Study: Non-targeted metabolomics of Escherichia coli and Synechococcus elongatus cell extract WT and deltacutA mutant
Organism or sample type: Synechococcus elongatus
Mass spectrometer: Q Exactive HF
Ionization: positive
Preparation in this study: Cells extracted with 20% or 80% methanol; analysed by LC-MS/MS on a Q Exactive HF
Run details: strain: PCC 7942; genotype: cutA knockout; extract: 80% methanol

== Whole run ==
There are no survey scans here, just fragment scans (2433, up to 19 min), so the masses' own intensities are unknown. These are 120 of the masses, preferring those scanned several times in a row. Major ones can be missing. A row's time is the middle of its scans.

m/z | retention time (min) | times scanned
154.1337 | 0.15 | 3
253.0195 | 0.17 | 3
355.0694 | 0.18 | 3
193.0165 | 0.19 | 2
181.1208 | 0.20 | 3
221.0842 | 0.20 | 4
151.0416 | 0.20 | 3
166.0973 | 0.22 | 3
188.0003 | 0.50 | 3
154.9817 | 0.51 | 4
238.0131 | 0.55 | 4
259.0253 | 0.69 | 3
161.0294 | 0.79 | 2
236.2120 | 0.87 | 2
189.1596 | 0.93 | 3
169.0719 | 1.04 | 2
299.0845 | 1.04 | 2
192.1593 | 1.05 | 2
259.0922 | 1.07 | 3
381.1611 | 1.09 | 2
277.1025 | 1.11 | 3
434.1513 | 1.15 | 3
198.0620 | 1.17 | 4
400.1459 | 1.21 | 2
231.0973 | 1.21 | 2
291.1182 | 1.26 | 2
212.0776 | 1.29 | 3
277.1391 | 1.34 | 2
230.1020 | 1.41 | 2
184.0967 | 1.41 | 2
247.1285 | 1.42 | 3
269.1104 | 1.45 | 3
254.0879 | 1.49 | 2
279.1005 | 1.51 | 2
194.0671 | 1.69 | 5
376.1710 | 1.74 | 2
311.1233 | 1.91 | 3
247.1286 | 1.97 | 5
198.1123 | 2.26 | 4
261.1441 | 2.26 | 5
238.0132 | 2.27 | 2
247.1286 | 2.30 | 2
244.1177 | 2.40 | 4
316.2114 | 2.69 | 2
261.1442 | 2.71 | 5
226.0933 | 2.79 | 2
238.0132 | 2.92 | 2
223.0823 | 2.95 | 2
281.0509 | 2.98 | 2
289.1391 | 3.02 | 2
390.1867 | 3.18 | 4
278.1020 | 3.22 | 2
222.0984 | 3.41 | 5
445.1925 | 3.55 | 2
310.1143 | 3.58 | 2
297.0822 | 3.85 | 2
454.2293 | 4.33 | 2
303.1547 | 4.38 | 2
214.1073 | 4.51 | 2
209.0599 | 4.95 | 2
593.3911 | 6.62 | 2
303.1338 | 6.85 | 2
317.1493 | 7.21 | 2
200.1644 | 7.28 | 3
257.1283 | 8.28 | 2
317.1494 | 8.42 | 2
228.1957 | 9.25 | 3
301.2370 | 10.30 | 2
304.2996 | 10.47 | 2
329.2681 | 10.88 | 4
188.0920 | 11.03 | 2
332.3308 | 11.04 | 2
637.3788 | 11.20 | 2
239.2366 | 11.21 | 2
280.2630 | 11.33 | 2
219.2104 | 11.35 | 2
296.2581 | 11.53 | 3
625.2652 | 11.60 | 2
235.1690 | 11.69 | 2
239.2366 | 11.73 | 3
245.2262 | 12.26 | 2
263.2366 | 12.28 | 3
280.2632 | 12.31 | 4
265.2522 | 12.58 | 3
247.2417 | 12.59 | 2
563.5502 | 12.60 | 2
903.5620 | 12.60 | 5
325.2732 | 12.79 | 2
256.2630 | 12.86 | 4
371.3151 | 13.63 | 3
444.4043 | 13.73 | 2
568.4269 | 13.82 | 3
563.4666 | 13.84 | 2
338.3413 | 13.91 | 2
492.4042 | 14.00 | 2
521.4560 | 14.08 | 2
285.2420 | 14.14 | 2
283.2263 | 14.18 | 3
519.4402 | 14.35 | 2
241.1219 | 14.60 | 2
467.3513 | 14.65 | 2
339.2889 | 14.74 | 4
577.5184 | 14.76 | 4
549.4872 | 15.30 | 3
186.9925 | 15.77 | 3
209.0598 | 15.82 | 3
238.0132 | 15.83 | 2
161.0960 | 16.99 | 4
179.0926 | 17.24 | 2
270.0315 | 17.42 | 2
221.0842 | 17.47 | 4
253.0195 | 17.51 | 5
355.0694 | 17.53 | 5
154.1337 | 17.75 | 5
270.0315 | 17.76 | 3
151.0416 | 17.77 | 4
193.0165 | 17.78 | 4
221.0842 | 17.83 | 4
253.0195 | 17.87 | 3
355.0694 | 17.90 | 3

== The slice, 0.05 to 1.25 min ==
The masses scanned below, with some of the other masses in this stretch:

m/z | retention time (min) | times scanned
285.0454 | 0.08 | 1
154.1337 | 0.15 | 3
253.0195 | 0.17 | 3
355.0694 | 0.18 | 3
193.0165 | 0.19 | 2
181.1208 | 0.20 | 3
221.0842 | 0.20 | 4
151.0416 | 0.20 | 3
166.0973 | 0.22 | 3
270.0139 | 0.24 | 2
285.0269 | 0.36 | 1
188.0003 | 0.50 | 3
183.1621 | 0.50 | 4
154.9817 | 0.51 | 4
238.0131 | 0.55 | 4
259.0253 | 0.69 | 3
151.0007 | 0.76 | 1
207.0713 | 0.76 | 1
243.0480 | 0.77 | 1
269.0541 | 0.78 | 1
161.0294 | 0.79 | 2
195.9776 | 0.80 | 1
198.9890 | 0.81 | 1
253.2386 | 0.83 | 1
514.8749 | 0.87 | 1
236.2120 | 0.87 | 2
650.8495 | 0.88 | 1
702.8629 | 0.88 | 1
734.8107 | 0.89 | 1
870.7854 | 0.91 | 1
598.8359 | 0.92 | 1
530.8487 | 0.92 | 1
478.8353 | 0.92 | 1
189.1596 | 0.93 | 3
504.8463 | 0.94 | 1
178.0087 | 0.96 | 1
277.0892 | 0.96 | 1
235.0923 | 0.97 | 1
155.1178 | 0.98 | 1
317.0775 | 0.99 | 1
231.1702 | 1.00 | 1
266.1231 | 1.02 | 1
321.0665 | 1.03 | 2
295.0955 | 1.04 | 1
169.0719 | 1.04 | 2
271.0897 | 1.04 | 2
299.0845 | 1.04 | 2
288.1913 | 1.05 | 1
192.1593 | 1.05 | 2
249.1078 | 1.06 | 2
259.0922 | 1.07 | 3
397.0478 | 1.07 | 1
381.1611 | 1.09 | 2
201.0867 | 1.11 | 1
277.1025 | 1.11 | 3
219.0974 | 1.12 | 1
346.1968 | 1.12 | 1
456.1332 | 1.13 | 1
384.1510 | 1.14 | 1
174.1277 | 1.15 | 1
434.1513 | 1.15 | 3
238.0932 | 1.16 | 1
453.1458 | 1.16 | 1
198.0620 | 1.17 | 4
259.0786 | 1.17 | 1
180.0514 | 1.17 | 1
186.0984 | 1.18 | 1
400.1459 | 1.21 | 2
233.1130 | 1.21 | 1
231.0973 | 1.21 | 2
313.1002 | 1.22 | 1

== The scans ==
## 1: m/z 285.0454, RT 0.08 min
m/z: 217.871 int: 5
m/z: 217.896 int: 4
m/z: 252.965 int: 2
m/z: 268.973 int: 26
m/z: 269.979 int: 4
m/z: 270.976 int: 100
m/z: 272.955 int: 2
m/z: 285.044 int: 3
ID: Reads as inorganic or metal-containing ion. (p = 0.80)

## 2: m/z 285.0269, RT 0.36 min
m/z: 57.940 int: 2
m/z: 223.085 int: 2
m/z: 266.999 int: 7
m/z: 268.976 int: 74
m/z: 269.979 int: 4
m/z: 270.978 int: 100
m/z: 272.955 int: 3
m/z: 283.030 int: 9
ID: Reads as inorganic or metal-containing ion. (p = 0.80)

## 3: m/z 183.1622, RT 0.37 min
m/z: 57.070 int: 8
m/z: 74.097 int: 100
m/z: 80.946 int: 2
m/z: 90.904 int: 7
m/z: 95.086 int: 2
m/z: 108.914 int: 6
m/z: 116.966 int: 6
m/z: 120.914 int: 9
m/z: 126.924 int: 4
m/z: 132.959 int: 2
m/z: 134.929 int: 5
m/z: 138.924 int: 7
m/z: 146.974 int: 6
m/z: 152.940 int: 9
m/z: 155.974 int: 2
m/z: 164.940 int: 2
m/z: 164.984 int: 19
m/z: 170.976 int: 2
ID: Small ions: 74.097 C4H12N+.

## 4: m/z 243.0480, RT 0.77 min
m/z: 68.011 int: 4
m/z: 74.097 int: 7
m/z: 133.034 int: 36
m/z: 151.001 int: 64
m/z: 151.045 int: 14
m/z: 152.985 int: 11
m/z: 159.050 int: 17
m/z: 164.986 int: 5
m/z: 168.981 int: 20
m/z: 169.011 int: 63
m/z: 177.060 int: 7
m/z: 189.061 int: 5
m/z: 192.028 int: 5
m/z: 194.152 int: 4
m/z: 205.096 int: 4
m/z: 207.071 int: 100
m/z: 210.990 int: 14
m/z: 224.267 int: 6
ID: Losses from the precursor: HCl to 207.071.

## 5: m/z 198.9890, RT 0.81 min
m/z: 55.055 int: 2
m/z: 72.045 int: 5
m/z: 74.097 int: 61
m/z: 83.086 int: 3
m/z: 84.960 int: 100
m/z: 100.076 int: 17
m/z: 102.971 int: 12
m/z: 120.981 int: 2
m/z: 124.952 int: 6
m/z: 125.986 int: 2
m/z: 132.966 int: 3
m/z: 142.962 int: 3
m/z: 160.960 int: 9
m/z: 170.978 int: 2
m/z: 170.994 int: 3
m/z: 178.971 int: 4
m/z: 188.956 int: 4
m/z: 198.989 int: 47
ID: Not annotated.

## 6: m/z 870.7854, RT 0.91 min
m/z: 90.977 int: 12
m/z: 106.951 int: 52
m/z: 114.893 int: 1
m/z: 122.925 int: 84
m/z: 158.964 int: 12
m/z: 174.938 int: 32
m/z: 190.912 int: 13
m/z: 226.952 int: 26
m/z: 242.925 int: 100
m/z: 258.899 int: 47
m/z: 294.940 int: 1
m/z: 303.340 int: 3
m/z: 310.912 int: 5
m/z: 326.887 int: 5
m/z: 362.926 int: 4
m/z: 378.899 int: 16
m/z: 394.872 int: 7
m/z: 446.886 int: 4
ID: Reads as salt cluster ion (C12O12F18Na5K2+). (p = 0.83)

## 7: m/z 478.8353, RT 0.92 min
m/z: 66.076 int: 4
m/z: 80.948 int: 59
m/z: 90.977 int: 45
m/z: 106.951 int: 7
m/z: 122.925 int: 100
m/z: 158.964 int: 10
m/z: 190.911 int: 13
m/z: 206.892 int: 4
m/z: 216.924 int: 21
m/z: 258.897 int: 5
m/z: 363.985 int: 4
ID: Reads as inorganic or metal-containing ion. (p = 0.80)

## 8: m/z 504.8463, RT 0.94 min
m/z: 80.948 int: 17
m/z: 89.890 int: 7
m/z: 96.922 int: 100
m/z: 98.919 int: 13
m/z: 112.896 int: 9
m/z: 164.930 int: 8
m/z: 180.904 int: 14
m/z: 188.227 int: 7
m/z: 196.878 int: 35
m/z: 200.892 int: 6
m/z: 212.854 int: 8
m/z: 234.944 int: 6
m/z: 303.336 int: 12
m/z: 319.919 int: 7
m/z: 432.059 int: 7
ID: Reads as inorganic or metal-containing ion. (p = 0.65)

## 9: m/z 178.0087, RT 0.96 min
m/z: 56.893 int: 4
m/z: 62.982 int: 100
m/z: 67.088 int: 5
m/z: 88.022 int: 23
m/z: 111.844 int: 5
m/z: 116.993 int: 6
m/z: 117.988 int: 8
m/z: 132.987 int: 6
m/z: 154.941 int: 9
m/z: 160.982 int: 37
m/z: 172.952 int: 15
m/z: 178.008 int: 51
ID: Reads as inorganic or metal-containing ion. (p = 0.80)

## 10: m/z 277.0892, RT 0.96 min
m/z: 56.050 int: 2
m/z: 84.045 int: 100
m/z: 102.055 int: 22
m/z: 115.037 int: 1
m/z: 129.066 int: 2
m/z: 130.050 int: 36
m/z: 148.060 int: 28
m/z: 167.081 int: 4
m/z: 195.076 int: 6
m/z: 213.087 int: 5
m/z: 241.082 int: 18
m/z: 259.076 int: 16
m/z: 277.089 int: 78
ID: Small ions: 130.050 C5H8NO3+, 102.055 C4H8NO2+, 84.045 C4H6NO+. Commonly read as 84.045 (glutamate or glutamine fragment), though other structures fit.

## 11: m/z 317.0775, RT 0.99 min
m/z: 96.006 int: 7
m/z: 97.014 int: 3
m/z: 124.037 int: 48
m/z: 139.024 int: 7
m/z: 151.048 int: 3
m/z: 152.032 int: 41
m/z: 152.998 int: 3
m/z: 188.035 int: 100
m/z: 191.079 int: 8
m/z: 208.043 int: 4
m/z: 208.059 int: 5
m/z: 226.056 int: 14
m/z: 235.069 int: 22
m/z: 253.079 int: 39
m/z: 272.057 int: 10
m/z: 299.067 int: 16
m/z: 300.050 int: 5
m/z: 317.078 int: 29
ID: Tentatively gamma-Glutamyl-methionine sulfoxide, C[S+]([O-])CCC(NC(=O)CCC(N)C(=O)O)C(=O)O (C10H18N2O6S, [M+Na]+). (p = 0.51). Likely class: Carboxylic acids and derivatives.
Chance of each structure for C10H18N2O6S [M+Na]+:
  gamma-Glutamyl-methionine sulfoxide, C[S+]([O-])CCC(NC(=O)CCC(N)C(=O)O)C(=O)O 51%
  C[S+]([O-])CCC(NC(=O)C(N)CCC(=O)O)C(=O)O 4%
  none of these 45%
Peaks:
  96.006 C2H3NNaO2+
  124.037 C4H7NNaO2+
  139.024 C3H7O6+
  152.032 C5H7NNaO3+
  188.035 C5H11NNaO3S+
  191.079 C8H12N2NaO2+
  208.059 C8H11NNaO4+
  253.079 C9H14N2NaO5+ (CH4OS lost)
  272.057 C9H15NNaO5S+ (CH3NO lost)
  299.067 C10H16N2NaO5S+ (H2O lost)
  317.078 C10H18N2NaO6S+ precursor

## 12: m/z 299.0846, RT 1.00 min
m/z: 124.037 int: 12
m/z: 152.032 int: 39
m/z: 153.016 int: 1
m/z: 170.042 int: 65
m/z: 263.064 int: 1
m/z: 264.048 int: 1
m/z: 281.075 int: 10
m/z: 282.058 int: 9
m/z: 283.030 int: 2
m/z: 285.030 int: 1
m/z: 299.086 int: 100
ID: Tentatively .gamma.-Glutamyl-L-glutamic Acid, NC(CCC(=O)NC(CCC(=O)O)C(=O)O)C(=O)O (C10H16N2O7, [M+Na]+). (p = 0.68). Likely class: Carboxylic acids and derivatives.
Chance of each structure for C10H16N2O7 [M+Na]+:
  .gamma.-Glutamyl-L-glutamic Acid, NC(CCC(=O)NC(CCC(=O)O)C(=O)O)C(=O)O 68%
  Glu-glu, NC(CCC(=O)O)C(=O)NC(CCC(=O)O)C(=O)O 23%
  none of these 9%
Peaks:
  124.037 C4H7NNaO2+
  152.032 C5H7NNaO3+
  170.042 C5H9NNaO4+
  281.075 C10H14N2NaO6+ (H2O lost)
  299.086 C10H16N2NaO7+ precursor

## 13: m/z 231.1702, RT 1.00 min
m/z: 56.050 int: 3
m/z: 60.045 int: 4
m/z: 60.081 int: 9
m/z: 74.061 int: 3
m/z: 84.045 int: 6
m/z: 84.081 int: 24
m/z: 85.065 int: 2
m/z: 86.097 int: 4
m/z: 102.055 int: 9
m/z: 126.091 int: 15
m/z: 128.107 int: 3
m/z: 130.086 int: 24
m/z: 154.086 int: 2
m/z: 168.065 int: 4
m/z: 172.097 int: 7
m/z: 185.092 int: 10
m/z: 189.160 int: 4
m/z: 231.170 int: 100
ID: Tentatively (5-acetamido-5-carboxypentyl)-trimethylazanium, CC(=O)NC(CCCC[N+](C)(C)C)C(=O)O (C11H23N2O3, [M]+). (p = 0.51). Likely class: Carboxylic acids and derivatives.
Chance of each structure for C11H23N2O3 [M]+:
  (5-acetamido-5-carboxypentyl)-trimethylazanium, CC(=O)NC(CCCC[N+](C)(C)C)C(=O)O 51%
  none of these 49%
Peaks:
  56.050 C3H6N+
  60.045 C2H6NO+
  60.081 C3H10N+
  74.061 C3H8NO+
  84.045 C4H6NO+
  84.081 C5H10N+
  85.065 C5H9O+
  86.097 C5H12N+
  102.055 C4H8NO2+
  126.091 C7H12NO+
  128.107 C7H14NO+
  130.086 C6H12NO2+
  154.086 C8H12NO2+
  172.097 C8H14NO3+ (C3H9N lost)
  189.160 C9H21N2O2+ (C2H2O lost)
  231.170 C11H23N2O3+ precursor

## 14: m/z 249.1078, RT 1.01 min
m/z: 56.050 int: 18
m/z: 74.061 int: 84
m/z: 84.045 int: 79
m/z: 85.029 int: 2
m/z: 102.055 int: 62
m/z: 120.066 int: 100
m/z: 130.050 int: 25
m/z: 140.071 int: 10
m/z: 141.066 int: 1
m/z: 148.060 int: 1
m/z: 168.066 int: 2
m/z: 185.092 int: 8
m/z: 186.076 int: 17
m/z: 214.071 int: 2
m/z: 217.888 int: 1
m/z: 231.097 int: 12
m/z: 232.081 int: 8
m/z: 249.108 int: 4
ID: [M+H]+ of C9H16N2O6, probably gamma-glutamylthreonine, CC(O)C(NC(=O)CCC(N)C(=O)O)C(=O)O. (p = 0.77). Likely class: Carboxylic acids and derivatives.
Chance of each structure for C9H16N2O6 [M+H]+:
  gamma-glutamylthreonine, CC(O)C(NC(=O)CCC(N)C(=O)O)C(=O)O 77%
  none of these 23%
Peaks:
  56.050 C3H6N+
  74.061 C3H8NO+
  84.045 C4H6NO+
  102.055 C4H8NO2+ from *CCC(N)C(=O)O
  120.066 C4H10NO3+ from *NC(C(=O)O)C(C)O
  130.050 C5H8NO3+ from *C(=O)CCC(N)C(=O)O
  140.071 C7H10NO2+
  185.092 C8H13N2O3+ (CH2O2 + H2O lost)
  186.076 C8H12NO4+ (CH5NO2 lost)
  231.097 C9H15N2O5+ (H2O lost)
  232.081 C9H14NO6+ (NH3 lost)
  249.108 C9H17N2O6+ precursor

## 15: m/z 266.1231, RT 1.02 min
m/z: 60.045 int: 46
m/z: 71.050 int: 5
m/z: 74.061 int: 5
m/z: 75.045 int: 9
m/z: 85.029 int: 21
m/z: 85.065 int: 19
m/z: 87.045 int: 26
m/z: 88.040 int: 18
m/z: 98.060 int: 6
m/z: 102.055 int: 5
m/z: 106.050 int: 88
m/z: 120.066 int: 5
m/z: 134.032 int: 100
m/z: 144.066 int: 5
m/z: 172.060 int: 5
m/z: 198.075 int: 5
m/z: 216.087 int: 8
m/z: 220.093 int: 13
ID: Likely formula C10H19NO7 ([M+H]+, ion C10H20NO7+). (p = 0.95).
Peaks:
  60.045 C2H6NO+
  71.050 C4H7O+
  74.061 C3H8NO+
  75.045 C3H7O2+
  85.029 C4H5O2+
  85.065 C5H9O+
  87.045 C4H7O2+
  88.040 C3H6NO2+
  98.060 C5H8NO+
  102.055 C4H8NO2+
  106.050 C3H8NO3+
  120.066 C4H10NO3+
  144.066 C6H10NO3+
  172.060 C7H10NO4+
  216.087 C9H14NO5+

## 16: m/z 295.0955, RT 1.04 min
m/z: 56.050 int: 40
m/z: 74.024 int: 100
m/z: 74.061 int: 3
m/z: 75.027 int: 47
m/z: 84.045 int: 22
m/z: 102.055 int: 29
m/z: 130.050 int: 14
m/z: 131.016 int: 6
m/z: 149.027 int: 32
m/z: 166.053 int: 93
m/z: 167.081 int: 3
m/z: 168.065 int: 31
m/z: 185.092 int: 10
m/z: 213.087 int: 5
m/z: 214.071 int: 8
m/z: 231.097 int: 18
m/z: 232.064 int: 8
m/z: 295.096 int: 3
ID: Comes out with scan 11, and together they fit one molecule, C10H18N2O6S, as [M+Na]+ there and [M+H]+ here. Tentatively gamma-Glutamyl-methionine sulfoxide, C[S+]([O-])CCC(NC(=O)CCC(N)C(=O)O)C(=O)O (C10H18N2O6S, [M+H]+). (p = 0.55). Likely class: Carboxylic acids and derivatives.
Chance of each structure for C10H18N2O6S [M+H]+:
  gamma-Glutamyl-methionine sulfoxide, C[S+]([O-])CCC(NC(=O)CCC(N)C(=O)O)C(=O)O 55%
  C[S+]([O-])CCC(NC(=O)C(N)CCC(=O)O)C(=O)O 4%
  none of these 41%
Peaks:
  56.050 C3H6N+
  74.024 C2H4NO2+
  84.045 C4H6NO+
  102.055 C4H8NO2+
  130.050 C5H8NO3+
  131.016 C5H7O2S+
  149.027 C5H9O3S+
  166.053 C5H12NO3S+
  168.065 C8H10NO3+
  185.092 C8H13N2O3+
  213.087 C9H13N2O4+
  214.071 C9H12NO5+
  231.097 C9H15N2O5+ (CH4OS lost)
  232.064 C9H14NO4S+ (CH5NO2 lost)
  295.096 C10H19N2O6S+ precursor

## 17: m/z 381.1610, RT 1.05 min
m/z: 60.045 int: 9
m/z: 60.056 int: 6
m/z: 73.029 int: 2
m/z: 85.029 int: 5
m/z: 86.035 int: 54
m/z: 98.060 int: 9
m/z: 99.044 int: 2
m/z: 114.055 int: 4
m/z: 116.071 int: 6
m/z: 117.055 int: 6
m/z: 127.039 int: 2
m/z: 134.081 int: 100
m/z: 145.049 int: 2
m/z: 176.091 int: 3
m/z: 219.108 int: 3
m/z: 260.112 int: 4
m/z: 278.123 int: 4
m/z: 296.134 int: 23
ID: Tentative composition C13H25N4O9+. (p = 0.70).
Peaks:
  60.045 C2H6NO+
  85.029 C4H5O2+
  98.060 C5H8NO+
  116.071 C5H10NO2+
  117.055 C5H9O3+
  134.081 C5H12NO3+

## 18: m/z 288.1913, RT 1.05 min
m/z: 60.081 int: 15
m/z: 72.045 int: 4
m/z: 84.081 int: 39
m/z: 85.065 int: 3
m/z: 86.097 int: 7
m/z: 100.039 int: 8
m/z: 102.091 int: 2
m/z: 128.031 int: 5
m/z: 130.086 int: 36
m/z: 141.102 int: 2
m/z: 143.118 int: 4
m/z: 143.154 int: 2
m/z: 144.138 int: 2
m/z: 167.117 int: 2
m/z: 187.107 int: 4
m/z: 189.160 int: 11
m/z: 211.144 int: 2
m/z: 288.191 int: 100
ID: Tentative composition C13H26N3O4+. (p = 0.60).
Chance of each structure for C13H26N3O4 [M]+:
  CC(=O)NCC(=O)NC(CCCC[N+](C)(C)C)C(=O)O (in silico) 17%
  none of these 83%
Peaks:
  60.081 C3H10N+
  72.045 C3H6NO+
  84.081 C5H10N+
  85.065 C5H9O+
  86.097 C5H12N+
  100.039 C4H6NO2+
  102.091 C5H12NO+
  130.086 C6H12NO2+
  141.102 C7H13N2O+
  143.118 C7H15N2O+
  143.154 C8H19N2+
  144.138 C8H18NO+
  167.117 C9H15N2O+
  189.160 C9H21N2O2+ (C4H5NO2 lost)
  211.144 C11H19N2O2+ (C2H7NO2 lost)
  288.191 C13H26N3O4+ precursor

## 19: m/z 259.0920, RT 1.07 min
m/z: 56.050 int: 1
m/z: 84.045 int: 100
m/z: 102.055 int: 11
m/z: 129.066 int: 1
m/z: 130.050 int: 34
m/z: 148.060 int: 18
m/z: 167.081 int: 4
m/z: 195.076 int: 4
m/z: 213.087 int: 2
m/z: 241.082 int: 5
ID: [M+H-H2O]+ of C10H16N2O7; a weak lead is Glu-glu, NC(CCC(=O)O)C(=O)NC(CCC(=O)O)C(=O)O or something close to it. (p = 0.54). Likely class: Carboxylic acids and derivatives.
Peaks:
  84.045 C4H6NO+
  102.055 C4H8NO2+
  130.050 C5H8NO3+
  148.060 C5H10NO4+
  241.082 C10H13N2O5+ (H2O lost)

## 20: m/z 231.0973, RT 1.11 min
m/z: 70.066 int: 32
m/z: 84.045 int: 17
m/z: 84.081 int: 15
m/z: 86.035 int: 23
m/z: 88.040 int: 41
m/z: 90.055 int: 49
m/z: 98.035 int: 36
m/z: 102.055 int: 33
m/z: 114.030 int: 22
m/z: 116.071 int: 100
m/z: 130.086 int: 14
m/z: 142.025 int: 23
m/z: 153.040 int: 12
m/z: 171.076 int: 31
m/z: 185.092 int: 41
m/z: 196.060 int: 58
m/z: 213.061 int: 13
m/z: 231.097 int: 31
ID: [M+H]+ of C9H14N2O5; a weak lead is Aspartyl-proline, NC(CC(=O)O)C(=O)N1CCCC1C(=O)O or something close to it. (p = 0.66). Likely class: Carboxylic acids and derivatives.
Peaks:
  70.066 C4H8N+
  84.045 C4H6NO+
  84.081 C5H10N+
  88.040 C3H6NO2+
  90.055 C3H8NO2+
  102.055 C4H8NO2+
  116.071 C5H10NO2+
  130.086 C6H12NO2+
  171.076 C7H11N2O3+ (C2H4O2 lost)
  185.092 C8H13N2O3+ (CH2O2 lost)
  196.060 C9H10NO4+ (H2O + NH3 lost)
  231.097 C9H15N2O5+ precursor

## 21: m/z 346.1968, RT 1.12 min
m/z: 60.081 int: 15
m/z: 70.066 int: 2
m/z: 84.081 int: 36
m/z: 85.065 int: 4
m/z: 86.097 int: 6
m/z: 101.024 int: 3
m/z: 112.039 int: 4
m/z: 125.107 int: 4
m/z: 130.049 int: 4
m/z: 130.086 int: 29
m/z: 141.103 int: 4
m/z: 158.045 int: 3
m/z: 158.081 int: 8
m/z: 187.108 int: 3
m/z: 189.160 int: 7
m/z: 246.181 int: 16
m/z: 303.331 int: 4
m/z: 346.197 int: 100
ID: Tentative composition C15H28N3O6+. (p = 0.82).
Peaks:
  60.081 C3H10N+
  70.066 C4H8N+
  84.081 C5H10N+
  85.065 C5H9O+
  86.097 C5H12N+
  101.024 C4H5O3+
  112.039 C5H6NO2+
  125.107 C7H13N2+
  130.049 C5H8NO3+
  130.086 C6H12NO2+
  141.103 C7H13N2O+
  158.045 C6H8NO4+
  158.081 C7H12NO3+
  187.108 C8H15N2O3+
  189.160 C9H21N2O2+
  246.181 C11H24N3O3+
  346.197 C15H28N3O6+ precursor

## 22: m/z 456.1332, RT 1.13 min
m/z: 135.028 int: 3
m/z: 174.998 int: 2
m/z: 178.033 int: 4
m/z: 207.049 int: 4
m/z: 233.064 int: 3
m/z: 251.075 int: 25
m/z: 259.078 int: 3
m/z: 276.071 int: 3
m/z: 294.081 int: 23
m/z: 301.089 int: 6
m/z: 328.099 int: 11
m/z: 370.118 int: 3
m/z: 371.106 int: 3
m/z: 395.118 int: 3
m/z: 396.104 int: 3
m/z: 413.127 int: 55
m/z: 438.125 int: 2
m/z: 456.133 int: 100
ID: Likely formula C15H23N5O10 ([M+Na]+, ion C15H23N5NaO10+). This ion alone may not settle the call. (p = 0.72).
Peaks:
  233.064 C7H14NaO7+
  251.075 C7H16NaO8+
  259.078 C6H15N2O9+
  276.071 C9H11N5NaO4+
  294.081 C9H13N5NaO5+
  301.089 C8H17N2O10+
  328.099 C9H18N3O10+
  395.118 C14H20N4NaO8+ (CH3NO2 lost)
  456.133 C15H23N5NaO10+ precursor

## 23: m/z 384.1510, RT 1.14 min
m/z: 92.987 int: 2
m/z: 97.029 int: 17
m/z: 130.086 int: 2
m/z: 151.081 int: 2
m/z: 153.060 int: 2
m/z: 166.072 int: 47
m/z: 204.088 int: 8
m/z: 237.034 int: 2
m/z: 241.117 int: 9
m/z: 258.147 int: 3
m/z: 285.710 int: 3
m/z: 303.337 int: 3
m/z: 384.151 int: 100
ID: Tentative composition C15H22N5O7+. This ion alone may not settle the call. (p = 0.54).
Peaks:
  97.029 C5H5O2+
  130.086 C6H12NO2+
  384.151 C15H22N5O7+ precursor

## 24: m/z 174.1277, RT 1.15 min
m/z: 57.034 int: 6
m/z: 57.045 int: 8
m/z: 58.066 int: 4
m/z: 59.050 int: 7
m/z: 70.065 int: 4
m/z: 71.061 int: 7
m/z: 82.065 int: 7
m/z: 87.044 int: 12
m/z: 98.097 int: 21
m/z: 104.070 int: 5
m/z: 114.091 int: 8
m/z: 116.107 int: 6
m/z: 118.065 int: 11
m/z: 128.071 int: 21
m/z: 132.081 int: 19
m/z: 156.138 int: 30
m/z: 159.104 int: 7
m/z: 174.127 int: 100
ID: Tentative composition C12H16N+.

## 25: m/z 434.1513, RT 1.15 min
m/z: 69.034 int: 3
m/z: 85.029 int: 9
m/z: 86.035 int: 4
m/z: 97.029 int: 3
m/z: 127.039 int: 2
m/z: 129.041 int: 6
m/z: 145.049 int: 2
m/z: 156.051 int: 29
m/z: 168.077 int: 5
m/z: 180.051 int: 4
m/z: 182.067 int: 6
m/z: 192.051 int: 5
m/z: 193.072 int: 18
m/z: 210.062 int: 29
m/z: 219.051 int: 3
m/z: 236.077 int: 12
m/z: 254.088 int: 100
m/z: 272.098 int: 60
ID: Elutes with scan 22, and together they fit one molecule, C15H23N5O10, as [M+Na]+ there and [M+H]+ here. So this ion is probably C15H24N5O10+.
Peaks:
  85.029 C4H5O2+
  168.077 C7H10N3O2+
  272.098 C8H18NO9+

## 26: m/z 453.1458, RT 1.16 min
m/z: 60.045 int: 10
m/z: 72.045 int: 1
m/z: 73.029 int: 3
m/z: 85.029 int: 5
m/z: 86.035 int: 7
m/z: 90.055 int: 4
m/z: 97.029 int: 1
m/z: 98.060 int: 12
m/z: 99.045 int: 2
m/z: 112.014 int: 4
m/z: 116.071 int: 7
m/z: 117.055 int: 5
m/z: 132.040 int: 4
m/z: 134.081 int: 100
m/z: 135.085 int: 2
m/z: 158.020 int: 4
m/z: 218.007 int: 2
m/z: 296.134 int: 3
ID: Ranked ion formulas (unconfirmed): C15H25N4O12+, score 0.60. Top candidate: [M+H]+ of C15H24N4O12. If C15H25N4O12+: peaks explained: 134.081 C5H12NO3+, 132.040 C3H6N3O3+, 117.055 C5H9O3+, 116.071 C5H10NO2+, 112.014 C3H2N3O2+, 98.060 C5H8NO+, 85.029 C4H5O2+, 60.045 C2H6NO+.

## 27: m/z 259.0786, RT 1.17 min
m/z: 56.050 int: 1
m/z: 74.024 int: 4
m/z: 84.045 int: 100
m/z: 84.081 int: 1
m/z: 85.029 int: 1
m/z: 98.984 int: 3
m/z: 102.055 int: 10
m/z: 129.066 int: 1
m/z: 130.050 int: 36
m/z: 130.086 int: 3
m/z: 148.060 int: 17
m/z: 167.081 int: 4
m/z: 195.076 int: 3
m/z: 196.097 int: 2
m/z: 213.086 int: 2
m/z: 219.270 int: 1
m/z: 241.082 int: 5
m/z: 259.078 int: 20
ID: Ion formula C9H16NaO7+; adduct and structure open. This ion alone may not settle the call. Much of the strong signal is not assigned to this ion.

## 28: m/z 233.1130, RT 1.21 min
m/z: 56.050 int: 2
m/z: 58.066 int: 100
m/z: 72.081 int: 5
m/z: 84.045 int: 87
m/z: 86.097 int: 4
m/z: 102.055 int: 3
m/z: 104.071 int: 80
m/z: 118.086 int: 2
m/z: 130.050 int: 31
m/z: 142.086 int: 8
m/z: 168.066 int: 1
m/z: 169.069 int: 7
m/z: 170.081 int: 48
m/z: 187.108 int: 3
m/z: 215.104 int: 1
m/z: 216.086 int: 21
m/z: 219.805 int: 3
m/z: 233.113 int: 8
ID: [M+H]+ of C9H16N2O5, probably gamma-Glutamyl-2-aminobutyric acid, CCC(NC(=O)CCC(N)C(=O)O)C(=O)O. (p = 0.83).
Chance of each structure for C9H16N2O5 [M+H]+:
  gamma-Glutamyl-2-aminobutyric acid, CCC(NC(=O)CCC(N)C(=O)O)C(=O)O 83%
  none of these 17%
Peaks:
  58.066 C3H8N+
  72.081 C4H10N+
  84.045 C4H6NO+
  86.097 C5H12N+
  104.071 C4H10NO2+
  130.050 C5H8NO3+
  142.086 C7H12NO2+ (C2H5NO3 lost)
  170.081 C8H12NO3+ (CH5NO2 lost)
  216.086 C9H14NO5+ (NH3 lost)
  233.113 C9H17N2O5+ precursor

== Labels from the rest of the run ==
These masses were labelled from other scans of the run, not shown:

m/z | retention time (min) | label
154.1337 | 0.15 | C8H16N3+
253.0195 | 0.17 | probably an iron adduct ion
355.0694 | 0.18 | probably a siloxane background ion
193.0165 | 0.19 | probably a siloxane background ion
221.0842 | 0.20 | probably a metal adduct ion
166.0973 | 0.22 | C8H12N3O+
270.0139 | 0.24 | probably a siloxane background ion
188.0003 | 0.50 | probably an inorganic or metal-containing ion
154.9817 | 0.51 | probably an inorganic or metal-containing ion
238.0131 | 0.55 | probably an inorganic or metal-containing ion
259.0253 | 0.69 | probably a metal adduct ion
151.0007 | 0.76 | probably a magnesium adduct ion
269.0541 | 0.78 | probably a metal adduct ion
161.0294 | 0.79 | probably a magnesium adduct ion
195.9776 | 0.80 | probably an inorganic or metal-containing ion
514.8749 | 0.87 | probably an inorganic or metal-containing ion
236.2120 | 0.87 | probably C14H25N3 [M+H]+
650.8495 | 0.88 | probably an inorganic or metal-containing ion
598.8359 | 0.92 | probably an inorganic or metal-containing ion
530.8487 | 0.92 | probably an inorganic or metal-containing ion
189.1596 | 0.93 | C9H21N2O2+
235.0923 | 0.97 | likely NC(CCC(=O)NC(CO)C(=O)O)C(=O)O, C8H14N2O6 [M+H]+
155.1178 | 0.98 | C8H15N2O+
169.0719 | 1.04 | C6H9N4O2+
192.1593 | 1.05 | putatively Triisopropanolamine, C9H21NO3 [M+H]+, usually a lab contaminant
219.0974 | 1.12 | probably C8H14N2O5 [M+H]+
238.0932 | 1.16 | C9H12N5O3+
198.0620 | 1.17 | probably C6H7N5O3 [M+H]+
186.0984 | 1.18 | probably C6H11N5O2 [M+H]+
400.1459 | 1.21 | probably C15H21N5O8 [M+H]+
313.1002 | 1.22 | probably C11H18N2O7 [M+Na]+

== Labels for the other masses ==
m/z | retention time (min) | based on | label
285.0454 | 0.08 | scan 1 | probably an inorganic or metal-containing ion
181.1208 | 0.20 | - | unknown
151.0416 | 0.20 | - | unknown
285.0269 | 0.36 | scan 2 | probably an inorganic or metal-containing ion
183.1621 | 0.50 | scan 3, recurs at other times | unknown (perhaps background, or a peak's tail)
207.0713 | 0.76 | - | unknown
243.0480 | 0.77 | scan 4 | unknown
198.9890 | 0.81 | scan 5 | unknown
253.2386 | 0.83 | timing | probably [M+NH4]+ of the molecule that gives 236.2120 (C14H25N3)
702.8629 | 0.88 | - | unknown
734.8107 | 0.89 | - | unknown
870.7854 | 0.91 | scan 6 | probably a salt cluster ion
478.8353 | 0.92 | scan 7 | probably an inorganic or metal-containing ion
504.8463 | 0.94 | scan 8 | probably an inorganic or metal-containing ion
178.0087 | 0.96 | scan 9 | probably an inorganic or metal-containing ion
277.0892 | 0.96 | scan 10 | unknown
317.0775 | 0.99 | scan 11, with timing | probably [M+Na]+ of the molecule that gives 295.0955 (tentatively gamma-Glutamyl-methionine sulfoxide)
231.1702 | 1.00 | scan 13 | tentatively (5-acetamido-5-carboxypentyl)-trimethylazanium, C11H23N2O3 [M]+
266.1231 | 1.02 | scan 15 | probably C10H19NO7 [M+H]+
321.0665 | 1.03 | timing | probably [M+2Na-H]+ of the molecule that gives 299.0845 (tentatively .gamma.-Glutamyl-L-glutamic Acid)
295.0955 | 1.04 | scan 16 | tentatively gamma-Glutamyl-methionine sulfoxide, C10H18N2O6S [M+H]+
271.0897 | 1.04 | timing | probably [M+Na]+ of the molecule that gives 249.1078 (likely gamma-glutamylthreonine)
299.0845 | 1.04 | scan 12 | tentatively .gamma.-Glutamyl-L-glutamic Acid, C10H16N2O7 [M+Na]+
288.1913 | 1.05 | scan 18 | tentatively C13H26N3O4+
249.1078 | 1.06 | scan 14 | likely gamma-glutamylthreonine, C9H16N2O6 [M+H]+
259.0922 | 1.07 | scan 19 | tentatively Glu-glu or an isomer, C10H16N2O7 [M+H-H2O]+
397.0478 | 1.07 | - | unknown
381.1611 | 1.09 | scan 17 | tentatively C13H25N4O9+
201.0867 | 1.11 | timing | probably [M+H-H2O]+ of the molecule that gives 219.0974 (C8H14N2O5)
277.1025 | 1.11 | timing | probably [M+H]+ of the molecule that gives 299.0845 (tentatively .gamma.-Glutamyl-L-glutamic Acid)
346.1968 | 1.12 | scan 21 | tentatively C15H28N3O6+
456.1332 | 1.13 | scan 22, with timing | probably [M+Na]+ of the molecule that gives 434.1513 (C15H23N5O10)
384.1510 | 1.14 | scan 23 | tentatively C15H22N5O7+
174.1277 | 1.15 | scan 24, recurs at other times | tentatively C12H16N+ (perhaps background, or a peak's tail)
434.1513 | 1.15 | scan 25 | probably C15H23N5O10 [M+H]+
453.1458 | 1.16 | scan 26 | unknown
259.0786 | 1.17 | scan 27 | probably C9H16NaO7+ (the spectrum may be mixed)
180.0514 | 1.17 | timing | probably [M+H-H2O]+ of the molecule that gives 198.0620 (C6H7N5O3)
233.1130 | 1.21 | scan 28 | likely gamma-Glutamyl-2-aminobutyric acid, C9H16N2O5 [M+H]+
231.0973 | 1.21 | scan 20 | tentatively Aspartyl-proline or an isomer, C9H14N2O5 [M+H]+

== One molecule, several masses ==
- At 0.87 min, 2 masses probably come from one molecule, C14H25N3: 236.2120 [M+H]+ and 253.2386 [M+NH4]+.
- At 1.04 min, 2 masses probably come from one molecule, tentatively gamma-Glutamyl-methionine sulfoxide (C10H18N2O6S): 295.0955 [M+H]+ and 317.0775 [M+Na]+.
- At 1.04 min, 3 masses probably come from one molecule, tentatively .gamma.-Glutamyl-L-glutamic Acid (C10H16N2O7): 299.0845 [M+Na]+, 277.1025 [M+H]+ and 321.0665 [M+2Na-H]+.
- At 1.06 min, 2 masses probably come from one molecule, likely gamma-glutamylthreonine (C9H16N2O6): 249.1078 [M+H]+ and 271.0897 [M+Na]+.
- At 1.12 min, 2 masses probably come from one molecule, C8H14N2O5: 219.0974 [M+H]+ and 201.0867 [M+H-H2O]+.
- At 1.15 min, 2 masses probably come from one molecule, C15H23N5O10: 434.1513 [M+H]+ and 456.1332 [M+Na]+.
- At 1.17 min, 2 masses probably come from one molecule, C6H7N5O3: 198.0620 [M+H]+ and 180.0514 [M+H-H2O]+.